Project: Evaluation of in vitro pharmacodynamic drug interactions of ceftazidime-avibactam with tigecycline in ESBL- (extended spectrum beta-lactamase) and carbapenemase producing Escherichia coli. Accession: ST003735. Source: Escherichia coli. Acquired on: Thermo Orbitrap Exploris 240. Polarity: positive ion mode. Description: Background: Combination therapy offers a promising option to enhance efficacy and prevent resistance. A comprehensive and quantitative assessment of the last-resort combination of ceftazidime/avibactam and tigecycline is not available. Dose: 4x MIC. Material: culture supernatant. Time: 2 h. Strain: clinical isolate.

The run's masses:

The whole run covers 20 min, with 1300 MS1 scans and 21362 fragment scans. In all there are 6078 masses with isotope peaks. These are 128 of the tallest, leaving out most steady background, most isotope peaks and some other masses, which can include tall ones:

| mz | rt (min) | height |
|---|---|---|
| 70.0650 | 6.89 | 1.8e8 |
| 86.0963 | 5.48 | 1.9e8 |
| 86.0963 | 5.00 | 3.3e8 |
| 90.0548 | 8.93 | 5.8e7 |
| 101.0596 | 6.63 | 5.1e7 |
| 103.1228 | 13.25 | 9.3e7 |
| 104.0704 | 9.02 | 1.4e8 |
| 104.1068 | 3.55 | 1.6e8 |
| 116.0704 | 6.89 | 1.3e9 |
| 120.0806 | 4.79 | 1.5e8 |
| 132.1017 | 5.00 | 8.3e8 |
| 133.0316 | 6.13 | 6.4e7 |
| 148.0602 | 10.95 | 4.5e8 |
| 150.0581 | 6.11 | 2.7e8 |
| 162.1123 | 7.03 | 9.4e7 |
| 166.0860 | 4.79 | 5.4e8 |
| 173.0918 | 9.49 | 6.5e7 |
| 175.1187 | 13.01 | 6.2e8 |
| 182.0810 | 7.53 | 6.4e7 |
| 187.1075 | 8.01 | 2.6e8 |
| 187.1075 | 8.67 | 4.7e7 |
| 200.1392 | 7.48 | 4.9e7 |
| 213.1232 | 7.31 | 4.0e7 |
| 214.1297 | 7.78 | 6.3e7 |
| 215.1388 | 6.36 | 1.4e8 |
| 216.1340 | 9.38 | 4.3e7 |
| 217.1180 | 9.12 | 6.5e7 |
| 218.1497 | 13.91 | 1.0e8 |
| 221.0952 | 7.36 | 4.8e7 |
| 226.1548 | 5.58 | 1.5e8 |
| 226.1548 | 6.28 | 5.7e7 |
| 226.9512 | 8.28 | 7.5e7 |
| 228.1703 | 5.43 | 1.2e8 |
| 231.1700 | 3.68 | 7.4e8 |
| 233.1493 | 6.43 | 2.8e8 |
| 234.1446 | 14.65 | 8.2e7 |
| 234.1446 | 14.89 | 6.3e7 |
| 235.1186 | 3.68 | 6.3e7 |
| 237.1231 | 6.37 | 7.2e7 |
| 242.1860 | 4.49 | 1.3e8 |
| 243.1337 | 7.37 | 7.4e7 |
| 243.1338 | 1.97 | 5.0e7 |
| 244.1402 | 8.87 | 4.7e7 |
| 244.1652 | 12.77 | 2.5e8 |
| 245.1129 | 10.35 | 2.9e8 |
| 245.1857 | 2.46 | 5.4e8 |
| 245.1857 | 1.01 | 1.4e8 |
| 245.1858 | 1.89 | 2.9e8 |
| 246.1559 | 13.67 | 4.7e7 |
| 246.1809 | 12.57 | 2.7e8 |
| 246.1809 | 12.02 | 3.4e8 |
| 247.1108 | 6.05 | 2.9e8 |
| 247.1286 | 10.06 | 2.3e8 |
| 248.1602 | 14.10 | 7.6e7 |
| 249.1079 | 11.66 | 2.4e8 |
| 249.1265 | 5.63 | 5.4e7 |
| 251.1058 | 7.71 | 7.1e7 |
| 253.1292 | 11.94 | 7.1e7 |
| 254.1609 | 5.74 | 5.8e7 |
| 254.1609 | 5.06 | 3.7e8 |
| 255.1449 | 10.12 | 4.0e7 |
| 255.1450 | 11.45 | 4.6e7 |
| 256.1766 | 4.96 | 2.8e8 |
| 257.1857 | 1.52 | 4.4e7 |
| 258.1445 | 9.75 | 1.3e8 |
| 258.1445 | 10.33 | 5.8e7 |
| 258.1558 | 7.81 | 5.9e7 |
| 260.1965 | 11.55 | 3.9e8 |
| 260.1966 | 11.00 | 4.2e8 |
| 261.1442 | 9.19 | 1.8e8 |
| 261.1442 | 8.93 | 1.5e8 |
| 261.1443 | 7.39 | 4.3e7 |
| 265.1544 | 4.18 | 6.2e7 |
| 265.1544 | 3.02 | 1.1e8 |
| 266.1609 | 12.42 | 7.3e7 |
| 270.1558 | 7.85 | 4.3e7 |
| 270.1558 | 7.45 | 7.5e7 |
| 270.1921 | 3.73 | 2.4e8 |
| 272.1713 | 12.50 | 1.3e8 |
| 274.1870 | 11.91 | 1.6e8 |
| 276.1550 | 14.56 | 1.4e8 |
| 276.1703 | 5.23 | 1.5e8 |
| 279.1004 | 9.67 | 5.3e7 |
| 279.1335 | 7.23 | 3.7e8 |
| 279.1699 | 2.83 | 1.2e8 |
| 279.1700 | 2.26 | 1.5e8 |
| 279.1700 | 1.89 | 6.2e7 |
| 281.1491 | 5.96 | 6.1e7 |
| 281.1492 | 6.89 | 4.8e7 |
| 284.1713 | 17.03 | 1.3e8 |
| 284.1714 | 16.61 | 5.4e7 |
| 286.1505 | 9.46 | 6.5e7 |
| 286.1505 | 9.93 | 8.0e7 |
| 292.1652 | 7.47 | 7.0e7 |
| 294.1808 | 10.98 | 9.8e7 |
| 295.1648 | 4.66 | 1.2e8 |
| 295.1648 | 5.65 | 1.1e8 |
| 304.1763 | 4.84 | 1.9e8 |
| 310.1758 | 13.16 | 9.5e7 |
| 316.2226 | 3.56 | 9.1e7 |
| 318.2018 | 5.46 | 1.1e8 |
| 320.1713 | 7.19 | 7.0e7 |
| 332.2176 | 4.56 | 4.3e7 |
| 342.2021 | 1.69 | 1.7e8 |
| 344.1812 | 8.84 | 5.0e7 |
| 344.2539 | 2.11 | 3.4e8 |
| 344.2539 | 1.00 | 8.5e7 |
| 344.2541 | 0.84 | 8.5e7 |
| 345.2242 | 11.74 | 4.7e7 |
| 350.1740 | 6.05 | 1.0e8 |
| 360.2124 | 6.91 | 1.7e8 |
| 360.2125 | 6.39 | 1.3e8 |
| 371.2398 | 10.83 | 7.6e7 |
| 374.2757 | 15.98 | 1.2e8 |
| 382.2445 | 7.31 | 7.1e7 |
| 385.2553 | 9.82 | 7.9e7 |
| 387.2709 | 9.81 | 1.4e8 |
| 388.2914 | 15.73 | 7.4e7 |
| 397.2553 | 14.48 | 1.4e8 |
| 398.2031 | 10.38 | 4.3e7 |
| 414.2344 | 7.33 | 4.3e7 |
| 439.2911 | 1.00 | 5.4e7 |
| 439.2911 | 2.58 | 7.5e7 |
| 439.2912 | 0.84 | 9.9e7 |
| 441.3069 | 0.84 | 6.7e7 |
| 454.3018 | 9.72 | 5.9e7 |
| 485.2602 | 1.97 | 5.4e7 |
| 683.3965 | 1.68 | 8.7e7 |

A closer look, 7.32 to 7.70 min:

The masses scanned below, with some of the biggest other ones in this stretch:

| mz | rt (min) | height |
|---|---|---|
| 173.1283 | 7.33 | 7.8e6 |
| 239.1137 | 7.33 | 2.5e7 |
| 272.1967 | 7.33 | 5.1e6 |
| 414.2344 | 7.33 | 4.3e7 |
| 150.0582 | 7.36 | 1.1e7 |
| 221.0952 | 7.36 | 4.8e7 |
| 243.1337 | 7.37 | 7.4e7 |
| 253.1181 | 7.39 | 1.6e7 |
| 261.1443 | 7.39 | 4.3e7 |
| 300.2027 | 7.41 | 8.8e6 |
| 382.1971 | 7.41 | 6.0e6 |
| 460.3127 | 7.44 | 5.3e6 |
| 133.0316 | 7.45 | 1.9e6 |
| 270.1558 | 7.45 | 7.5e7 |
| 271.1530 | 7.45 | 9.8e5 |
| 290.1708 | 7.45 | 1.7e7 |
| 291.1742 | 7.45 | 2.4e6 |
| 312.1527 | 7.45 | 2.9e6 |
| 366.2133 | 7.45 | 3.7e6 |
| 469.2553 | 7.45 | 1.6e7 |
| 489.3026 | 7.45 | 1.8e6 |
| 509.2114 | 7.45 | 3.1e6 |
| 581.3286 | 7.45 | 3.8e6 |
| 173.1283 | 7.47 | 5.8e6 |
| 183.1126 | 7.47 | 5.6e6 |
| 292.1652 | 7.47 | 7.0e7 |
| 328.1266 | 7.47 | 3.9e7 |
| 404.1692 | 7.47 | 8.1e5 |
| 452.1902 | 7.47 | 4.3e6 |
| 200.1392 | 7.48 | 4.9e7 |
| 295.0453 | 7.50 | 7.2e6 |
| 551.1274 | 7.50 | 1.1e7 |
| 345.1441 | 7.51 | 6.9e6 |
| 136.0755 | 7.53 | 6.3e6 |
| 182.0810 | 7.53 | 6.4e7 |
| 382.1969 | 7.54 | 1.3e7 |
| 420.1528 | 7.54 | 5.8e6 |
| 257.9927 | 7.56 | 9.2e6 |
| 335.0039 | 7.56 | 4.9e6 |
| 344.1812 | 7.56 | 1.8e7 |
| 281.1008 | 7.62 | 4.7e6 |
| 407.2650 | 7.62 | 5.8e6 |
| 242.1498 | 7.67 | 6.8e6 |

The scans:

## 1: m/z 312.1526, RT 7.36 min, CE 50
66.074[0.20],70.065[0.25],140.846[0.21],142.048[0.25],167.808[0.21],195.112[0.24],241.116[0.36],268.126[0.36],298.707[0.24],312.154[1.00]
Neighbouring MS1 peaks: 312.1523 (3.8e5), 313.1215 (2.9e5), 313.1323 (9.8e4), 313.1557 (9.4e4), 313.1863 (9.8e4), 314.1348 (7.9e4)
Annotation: C12H23N3NaO5+; most likely C12H23N3O5 as [M+Na]+. No structure assigned. This scan alone may not settle the call.
Candidates for C12H23N3O5 [M+Na]+, with the chance of each:
- Thr-Val-Ala, CC(NC(=O)C(NC(=O)C(N)C(C)O)C(C)C)C(=O)O: 41%
- something else: 59%
Peaks:
- 312.154: C12H23N3NaO5+ (precursor)
- 268.126: C10H19N3NaO4+ (loss of C2H4O)
- 241.116: C9H18N2NaO4+ (loss of C3H5NO)
- 195.112: C10H15N2O2+
- 142.048: C4H9NNaO3+ (loss of C8H14N2O2)
- 70.065: C4H8N+

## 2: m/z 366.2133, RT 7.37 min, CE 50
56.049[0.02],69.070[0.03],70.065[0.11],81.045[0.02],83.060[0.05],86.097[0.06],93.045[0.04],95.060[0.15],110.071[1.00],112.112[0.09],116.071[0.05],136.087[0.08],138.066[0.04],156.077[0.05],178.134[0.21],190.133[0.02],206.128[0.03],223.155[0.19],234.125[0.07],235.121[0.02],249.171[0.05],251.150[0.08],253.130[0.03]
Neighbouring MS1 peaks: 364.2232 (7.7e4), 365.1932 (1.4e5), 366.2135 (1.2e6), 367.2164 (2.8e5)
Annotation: Tentatively CCC(C)C(N)C(=O)NC(Cc1cnc[nH]1)C(=O)N1CCCC1C(=O)O or a related isomer (C17H27N5O4, [M+H]+).
Candidates for C17H27N5O4 [M+H]+, with the chance of each:
- CCC(C)C(N)C(=O)NC(Cc1cnc[nH]1)C(=O)N1CCCC1C(=O)O: 10%
- CCC(C)C(NC(=O)C(N)Cc1cnc[nH]1)C(=O)N1CCCC1C(=O)O: 7%
- something else: 83%
Peaks:
- 251.150: C12H19N4O2+ (loss of C5H9NO2)
- 249.171: C13H21N4O+ (loss of C4H7NO3)
- 223.155: C11H19N4O+ (loss of C6H9NO3)
- 178.134: C10H16N3+ (loss of C7H12N2O4)
- 156.077: C6H10N3O2+
- 136.087: C7H10N3+
- 116.071: C5H10NO2+
- 112.112: C7H14N+
- 110.071: C5H8N3+
- 95.060: C5H7N2+
- 86.097: C5H12N+
- 83.060: C4H7N2+
- 70.065: C4H8N+

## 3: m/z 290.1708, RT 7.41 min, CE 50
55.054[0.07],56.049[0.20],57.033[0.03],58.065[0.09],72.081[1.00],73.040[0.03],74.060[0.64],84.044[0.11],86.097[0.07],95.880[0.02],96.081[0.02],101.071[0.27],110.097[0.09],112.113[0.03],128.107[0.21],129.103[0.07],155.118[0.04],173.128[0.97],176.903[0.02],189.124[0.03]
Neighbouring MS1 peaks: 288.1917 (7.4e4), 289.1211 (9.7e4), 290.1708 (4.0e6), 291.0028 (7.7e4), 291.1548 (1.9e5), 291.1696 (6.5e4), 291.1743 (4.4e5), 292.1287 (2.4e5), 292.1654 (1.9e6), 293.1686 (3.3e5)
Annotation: Appears at about the same time as scan 1, and together they fit one molecule, C12H23N3O5, as [M+Na]+ there and [M+H]+ here. Tentatively Thr-Val-Ala, CC(NC(=O)C(NC(=O)C(N)C(C)O)C(C)C)C(=O)O or a related isomer (C12H23N3O5, [M+H]+).
Peaks:
- 173.128: C8H17N2O2+ (loss of C4H7NO3)
- 129.103: C6H13N2O+ (loss of C6H11NO4)
- 128.107: C7H14NO+ (loss of C5H10N2O4)
- 110.097: C7H12N+ (loss of C5H12N2O5)
- 101.071: C4H9N2O+ (loss of C8H15NO4)
- 86.097: C5H12N+
- 84.044: C4H6NO+
- 74.060: C3H8NO+
- 72.081: C4H10N+
- 58.065: C3H8N+
- 56.049: C3H6N+
- 55.054: C4H7+

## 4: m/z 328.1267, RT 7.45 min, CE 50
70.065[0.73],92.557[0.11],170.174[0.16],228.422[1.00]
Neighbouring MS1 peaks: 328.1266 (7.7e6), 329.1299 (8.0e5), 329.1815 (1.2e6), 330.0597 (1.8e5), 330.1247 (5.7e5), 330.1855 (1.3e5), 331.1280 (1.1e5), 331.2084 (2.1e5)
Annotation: Elutes with scan 3, and the two masses fit one molecule, C12H23N3O5, as [M+H]+ there and [M+K]+ here. So this ion is probably C12H23KN3O5+.

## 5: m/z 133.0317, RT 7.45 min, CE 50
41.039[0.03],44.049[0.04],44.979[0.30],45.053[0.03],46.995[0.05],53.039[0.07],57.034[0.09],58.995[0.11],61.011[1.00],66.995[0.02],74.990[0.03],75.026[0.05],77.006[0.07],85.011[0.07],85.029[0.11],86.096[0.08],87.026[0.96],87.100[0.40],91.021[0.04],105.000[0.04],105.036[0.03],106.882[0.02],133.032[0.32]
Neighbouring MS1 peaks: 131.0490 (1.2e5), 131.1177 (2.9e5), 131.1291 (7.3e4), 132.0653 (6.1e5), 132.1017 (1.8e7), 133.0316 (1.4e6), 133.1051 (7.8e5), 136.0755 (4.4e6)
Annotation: C5H9O2S+; most likely C5H8O2S as [M+H]+. No structure assigned.
Candidates for C5H8O2S [M+H]+, with the chance of each:
- 3-methylsulfanyloxolan-2-one, CSC1CCOC1=O: 19%
- something else: 81%
Peaks:
- 133.032: C5H9O2S+ (precursor)
- 105.000: C3H5O2S+ (loss of C2H4)
- 87.026: C4H7S+ (loss of CH2O2)
- 85.029: C4H5O2+ (loss of CH4S)
- 85.011: C4H5S+ (loss of CH4O2)
- 77.006: C2H5OS+ (loss of C3H4O)
- 75.026: C3H7S+ (loss of C2H2O2)
- 61.011: C2H5S+ (loss of C3H4O2)
- 58.995: C2H3S+ (loss of C3H6O2)
- 57.034: C3H5O+ (loss of C2H4OS)
- 53.039: C4H5+ (loss of CH4O2S)
- 46.995: CH3S+ (loss of C4H6O2)
- 44.979: CHS+ (loss of C4H8O2)

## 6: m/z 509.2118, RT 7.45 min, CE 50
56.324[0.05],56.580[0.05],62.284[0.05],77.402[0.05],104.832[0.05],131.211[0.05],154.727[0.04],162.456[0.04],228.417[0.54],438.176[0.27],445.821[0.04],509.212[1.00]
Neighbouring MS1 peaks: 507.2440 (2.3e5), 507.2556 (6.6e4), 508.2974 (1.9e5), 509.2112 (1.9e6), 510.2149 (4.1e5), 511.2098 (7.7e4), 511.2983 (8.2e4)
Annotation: Ion formula probably C23H30N6NaO6+. This scan alone may not settle the call.

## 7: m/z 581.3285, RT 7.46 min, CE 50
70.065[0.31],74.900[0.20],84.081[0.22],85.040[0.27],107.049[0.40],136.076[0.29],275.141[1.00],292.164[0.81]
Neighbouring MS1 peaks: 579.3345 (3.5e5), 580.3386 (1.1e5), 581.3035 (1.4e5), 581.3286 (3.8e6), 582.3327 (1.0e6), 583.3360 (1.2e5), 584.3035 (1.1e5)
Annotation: Low-mass fragments fit 136.076 C8H10NO+, 107.049 C7H7O+, 85.040 C3H5N2O+, 84.081 C5H10N+, 70.065 C4H8N+.

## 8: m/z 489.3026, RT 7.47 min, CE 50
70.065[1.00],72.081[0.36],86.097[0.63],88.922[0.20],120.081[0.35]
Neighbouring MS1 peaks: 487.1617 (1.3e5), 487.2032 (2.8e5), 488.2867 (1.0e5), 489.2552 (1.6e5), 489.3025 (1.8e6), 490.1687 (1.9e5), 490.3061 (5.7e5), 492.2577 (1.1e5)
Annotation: Low-mass fragments fit 86.097 C5H12N+, 72.081 C4H10N+, 70.065 C4H8N+.

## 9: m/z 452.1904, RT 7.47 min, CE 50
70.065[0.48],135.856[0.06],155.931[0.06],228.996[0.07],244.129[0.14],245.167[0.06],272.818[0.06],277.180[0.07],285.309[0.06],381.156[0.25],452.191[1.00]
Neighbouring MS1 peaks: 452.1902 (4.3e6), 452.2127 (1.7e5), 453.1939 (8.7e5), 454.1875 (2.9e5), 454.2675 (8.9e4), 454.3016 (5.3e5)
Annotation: C18H31KN5O6+; most likely C18H31N5O6 as [M+K]+. No structure assigned. Class: Polypeptides. This ion alone may not settle the call.
Peaks:
- 452.191: C18H31KN5O6+ (precursor)
- 245.167: C15H26K+
- 244.129: C10H18N3O4+
- 70.065: C4H8N+

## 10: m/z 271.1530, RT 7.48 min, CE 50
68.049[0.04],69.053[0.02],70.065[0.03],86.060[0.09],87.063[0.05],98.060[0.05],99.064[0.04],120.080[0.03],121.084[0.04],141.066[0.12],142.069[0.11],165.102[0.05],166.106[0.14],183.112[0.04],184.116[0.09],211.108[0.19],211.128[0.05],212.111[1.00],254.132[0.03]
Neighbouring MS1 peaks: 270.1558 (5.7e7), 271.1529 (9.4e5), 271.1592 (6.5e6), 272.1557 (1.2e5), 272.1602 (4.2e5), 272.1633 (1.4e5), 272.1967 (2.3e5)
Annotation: Low-mass fragments fit 98.060 C5H8NO+, 86.060 C4H8NO+. The spectrum may be mixed.

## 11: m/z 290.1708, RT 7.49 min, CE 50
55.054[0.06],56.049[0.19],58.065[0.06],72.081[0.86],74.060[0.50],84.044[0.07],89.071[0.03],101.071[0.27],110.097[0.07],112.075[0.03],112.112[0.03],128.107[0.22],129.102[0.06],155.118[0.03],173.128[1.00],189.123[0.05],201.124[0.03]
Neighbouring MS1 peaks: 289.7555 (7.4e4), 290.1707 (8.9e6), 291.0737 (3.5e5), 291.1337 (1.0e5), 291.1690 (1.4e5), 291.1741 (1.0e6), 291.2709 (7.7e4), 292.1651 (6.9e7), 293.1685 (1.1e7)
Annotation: Comes out with scan 1, and together they fit one molecule, C12H23N3O5, as [M+Na]+ there and [M+H]+ here. Tentatively Thr-Val-Ala, CC(NC(=O)C(NC(=O)C(N)C(C)O)C(C)C)C(=O)O or a related isomer (C12H23N3O5, [M+H]+).
Peaks:
- 189.123: C8H17N2O3+ (loss of C4H7NO2)
- 173.128: C8H17N2O2+ (loss of C4H7NO3)
- 129.102: C6H13N2O+ (loss of C6H11NO4)
- 128.107: C7H14NO+ (loss of C5H10N2O4)
- 110.097: C7H12N+ (loss of C5H12N2O5)
- 101.071: C4H9N2O+ (loss of C8H15NO4)
- 84.044: C4H6NO+
- 74.060: C3H8NO+
- 72.081: C4H10N+
- 58.065: C3H8N+
- 56.049: C3H6N+
- 55.054: C4H7+

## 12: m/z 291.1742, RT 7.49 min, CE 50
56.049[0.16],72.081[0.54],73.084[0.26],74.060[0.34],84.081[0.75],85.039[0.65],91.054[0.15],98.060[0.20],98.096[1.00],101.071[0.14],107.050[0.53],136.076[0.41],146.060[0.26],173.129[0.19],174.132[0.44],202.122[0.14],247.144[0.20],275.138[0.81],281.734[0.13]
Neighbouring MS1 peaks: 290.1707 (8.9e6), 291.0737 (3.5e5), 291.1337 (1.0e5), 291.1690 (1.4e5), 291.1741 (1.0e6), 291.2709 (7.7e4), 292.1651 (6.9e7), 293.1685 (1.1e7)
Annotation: Tentatively Thr-Val-Ala, CC(NC(=O)C(NC(=O)C(N)C(C)O)C(C)C)C(=O)O or a related isomer (C12H23N3O5, [M+H]+). What was isolated is the M+1 isotope of that ion.

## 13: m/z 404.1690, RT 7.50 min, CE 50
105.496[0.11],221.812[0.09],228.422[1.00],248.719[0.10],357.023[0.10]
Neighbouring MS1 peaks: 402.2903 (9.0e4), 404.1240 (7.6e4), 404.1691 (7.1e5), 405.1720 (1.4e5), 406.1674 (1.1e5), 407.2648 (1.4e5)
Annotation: Appears at about the same time as scan 2, and together they fit one molecule, C17H27N5O4, as [M+H]+ there and [M+K]+ here. That would make the ion C17H27KN5O4+.

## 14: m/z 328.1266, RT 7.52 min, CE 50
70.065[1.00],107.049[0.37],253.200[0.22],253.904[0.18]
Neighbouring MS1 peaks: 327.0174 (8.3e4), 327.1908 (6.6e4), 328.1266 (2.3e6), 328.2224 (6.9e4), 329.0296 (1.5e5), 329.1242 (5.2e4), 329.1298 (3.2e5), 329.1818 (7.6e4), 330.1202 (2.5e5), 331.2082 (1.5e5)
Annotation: Elutes with scan 3, and together they fit one molecule, C12H23N3O5, as [M+H]+ there and [M+K]+ here. The ion is then C12H23KN3O5+.
Peaks:
- 107.049: C7H7O+
- 70.065: C4H8N+

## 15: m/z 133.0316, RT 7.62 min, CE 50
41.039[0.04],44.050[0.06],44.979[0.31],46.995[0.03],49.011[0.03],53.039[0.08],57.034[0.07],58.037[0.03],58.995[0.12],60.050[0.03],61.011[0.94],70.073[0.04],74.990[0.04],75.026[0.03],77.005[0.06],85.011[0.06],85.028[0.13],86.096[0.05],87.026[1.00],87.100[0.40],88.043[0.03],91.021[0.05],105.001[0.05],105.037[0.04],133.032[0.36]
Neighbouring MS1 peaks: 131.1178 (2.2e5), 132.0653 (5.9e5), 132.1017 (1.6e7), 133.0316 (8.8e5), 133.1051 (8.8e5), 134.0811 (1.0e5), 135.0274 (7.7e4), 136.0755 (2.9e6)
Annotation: C5H9O2S+; most likely C5H8O2S as [M+H]+. No structure assigned. The spectrum may be mixed.
Candidates for C5H8O2S [M+H]+, with the chance of each:
- 3-methylsulfanyloxolan-2-one, CSC1CCOC1=O: 19%
- something else: 81%
Peaks:
- 133.032: C5H9O2S+ (precursor)
- 105.037: C4H9OS+ (loss of CO)
- 105.001: C3H5O2S+ (loss of C2H4)
- 91.021: C3H7OS+ (loss of C2H2O)
- 87.026: C4H7S+ (loss of CH2O2)
- 85.028: C4H5O2+ (loss of CH4S)
- 85.011: C4H5S+ (loss of CH4O2)
- 77.005: C2H5OS+ (loss of C3H4O)
- 61.011: C2H5S+ (loss of C3H4O2)
- 58.995: C2H3S+ (loss of C3H6O2)
- 57.034: C3H5O+ (loss of C2H4OS)
- 53.039: C4H5+ (loss of CH4O2S)
- 44.979: CHS+ (loss of C4H8O2)
- 41.039: C3H5+ (loss of C2H4O2S)

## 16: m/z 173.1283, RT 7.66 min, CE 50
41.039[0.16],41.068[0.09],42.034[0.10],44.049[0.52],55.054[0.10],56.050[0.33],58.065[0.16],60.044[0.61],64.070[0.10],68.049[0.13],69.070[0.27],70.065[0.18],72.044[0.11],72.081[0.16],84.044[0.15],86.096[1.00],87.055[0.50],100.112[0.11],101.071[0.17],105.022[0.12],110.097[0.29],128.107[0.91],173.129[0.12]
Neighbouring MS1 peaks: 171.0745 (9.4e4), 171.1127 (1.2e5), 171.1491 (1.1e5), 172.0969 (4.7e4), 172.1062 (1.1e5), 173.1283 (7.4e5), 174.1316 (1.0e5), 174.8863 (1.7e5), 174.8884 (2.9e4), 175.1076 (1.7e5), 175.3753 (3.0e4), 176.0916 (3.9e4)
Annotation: C8H17N2O2+; most likely C8H16N2O2 as [M+H]+. No structure assigned.
Peaks:
- 173.129: C8H17N2O2+ (precursor)
- 128.107: C7H14NO+ (loss of CH3NO)
- 110.097: C7H12N+ (loss of CH5NO2)
- 101.071: C4H9N2O+ (loss of C4H8O)
- 100.112: C6H14N+ (loss of C2H3NO2)
- 87.055: C3H7N2O+ (loss of C5H10O)
- 86.096: C5H12N+ (loss of C3H5NO2)
- 84.044: C4H6NO+ (loss of C4H11NO)
- 72.081: C4H10N+ (loss of C4H7NO2)
- 72.044: C3H6NO+ (loss of C5H11NO)
- 70.065: C4H8N+ (loss of C4H9NO2)
- 69.070: C5H9+ (loss of C3H8N2O2)
- 68.049: C4H6N+ (loss of C4H11NO2)
- 60.044: C2H6NO+ (loss of C6H11NO)
- 58.065: C3H8N+ (loss of C5H9NO2)
- 56.050: C3H6N+ (loss of C5H11NO2)
- 55.054: C4H7+ (loss of C4H10N2O2)
- 44.049: C2H6N+ (loss of C6H11NO2)
- 42.034: C2H4N+ (loss of C6H13NO2)
- 41.039: C3H5+ (loss of C5H12N2O2)

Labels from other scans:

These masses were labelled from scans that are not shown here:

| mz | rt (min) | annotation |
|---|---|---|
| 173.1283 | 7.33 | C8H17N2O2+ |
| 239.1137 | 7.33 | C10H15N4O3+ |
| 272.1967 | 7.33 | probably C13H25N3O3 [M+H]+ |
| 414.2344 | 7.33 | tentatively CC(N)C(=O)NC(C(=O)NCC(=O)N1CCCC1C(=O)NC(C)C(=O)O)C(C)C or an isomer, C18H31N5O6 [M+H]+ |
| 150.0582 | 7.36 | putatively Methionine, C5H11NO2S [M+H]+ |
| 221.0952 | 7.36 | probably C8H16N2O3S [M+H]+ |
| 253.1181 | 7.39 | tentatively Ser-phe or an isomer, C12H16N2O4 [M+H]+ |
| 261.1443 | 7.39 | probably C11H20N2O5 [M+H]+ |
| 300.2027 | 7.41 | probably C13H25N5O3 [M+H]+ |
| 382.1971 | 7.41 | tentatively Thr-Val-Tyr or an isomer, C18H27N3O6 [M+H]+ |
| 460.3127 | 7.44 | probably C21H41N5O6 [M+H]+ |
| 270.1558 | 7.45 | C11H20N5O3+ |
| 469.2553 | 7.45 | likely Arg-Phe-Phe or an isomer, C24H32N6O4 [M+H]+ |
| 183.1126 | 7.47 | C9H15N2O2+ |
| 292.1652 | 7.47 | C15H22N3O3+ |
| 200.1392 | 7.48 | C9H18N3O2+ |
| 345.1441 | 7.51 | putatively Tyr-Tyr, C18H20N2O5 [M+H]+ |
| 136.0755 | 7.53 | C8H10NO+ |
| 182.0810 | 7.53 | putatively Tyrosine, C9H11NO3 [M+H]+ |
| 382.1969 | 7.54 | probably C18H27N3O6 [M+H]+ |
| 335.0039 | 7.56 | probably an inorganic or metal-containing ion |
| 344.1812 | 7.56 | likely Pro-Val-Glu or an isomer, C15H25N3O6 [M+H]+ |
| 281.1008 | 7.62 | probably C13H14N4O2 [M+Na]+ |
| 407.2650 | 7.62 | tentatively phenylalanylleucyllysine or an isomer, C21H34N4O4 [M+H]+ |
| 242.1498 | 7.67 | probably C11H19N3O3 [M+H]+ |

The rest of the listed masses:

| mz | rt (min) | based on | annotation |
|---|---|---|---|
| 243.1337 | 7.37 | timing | probably [M+H-H2O]+ of the molecule that gives 261.1443 (C11H20N2O5) |
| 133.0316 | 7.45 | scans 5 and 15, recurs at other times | probably C5H8O2S [M+H]+ (perhaps background, or a peak's tail) |
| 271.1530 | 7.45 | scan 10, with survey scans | probably an isotope peak of 270.1558 |
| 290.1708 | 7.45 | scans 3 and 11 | tentatively Thr-Val-Ala or an isomer, C12H23N3O5 [M+H]+ |
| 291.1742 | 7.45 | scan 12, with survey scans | probably an isotope peak of 290.1708 |
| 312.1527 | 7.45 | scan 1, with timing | probably [M+Na]+ of the molecule that gives 290.1708 (tentatively Thr-Val-Ala or an isomer) |
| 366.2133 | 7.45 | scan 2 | tentatively CCC(C)C(N)C(=O)NC(Cc1cnc[nH]1)C(=O)N1CCCC1C(=O)O or an isomer, C17H27N5O4 [M+H]+ |
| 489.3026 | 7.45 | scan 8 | unlabelled |
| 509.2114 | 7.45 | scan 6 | tentatively C23H30N6NaO6+ |
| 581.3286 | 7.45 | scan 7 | unlabelled |
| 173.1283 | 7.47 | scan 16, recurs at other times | probably C8H16N2O2 [M+H]+ (perhaps background, or a peak's tail) |
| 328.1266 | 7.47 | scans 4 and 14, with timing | probably [M+K]+ of the molecule that gives 290.1708 (tentatively Thr-Val-Ala or an isomer) |
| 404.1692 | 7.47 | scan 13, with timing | probably [M+K]+ of the molecule that gives 366.2133 (C17H27N5O4) |
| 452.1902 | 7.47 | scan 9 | probably C18H31N5O6 [M+K]+ |
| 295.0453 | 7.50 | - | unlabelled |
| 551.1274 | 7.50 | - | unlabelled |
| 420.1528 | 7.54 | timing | probably [M+K]+ of the molecule that gives 382.1969 (C18H27N3O6) |
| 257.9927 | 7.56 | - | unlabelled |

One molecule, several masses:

- At 7.39 min, 2 masses probably come from one molecule, C11H20N2O5: 261.1443 [M+H]+ and 243.1337 [M+H-H2O]+.
- At 7.45 min, 3 masses probably come from one molecule, tentatively Thr-Val-Ala or an isomer (C12H23N3O5): 290.1708 [M+H]+, 312.1527 [M+Na]+ and 328.1266 [M+K]+.
- At 7.45 min, 2 masses probably come from one molecule, tentatively CCC(C)C(N)C(=O)NC(Cc1cnc[nH]1)C(=O)N1CCCC1C(=O)O or an isomer (C17H27N5O4): 366.2133 [M+H]+ and 404.1692 [M+K]+.
- At 7.54 min, 2 masses probably come from one molecule, C18H27N3O6: 382.1969 [M+H]+ and 420.1528 [M+K]+.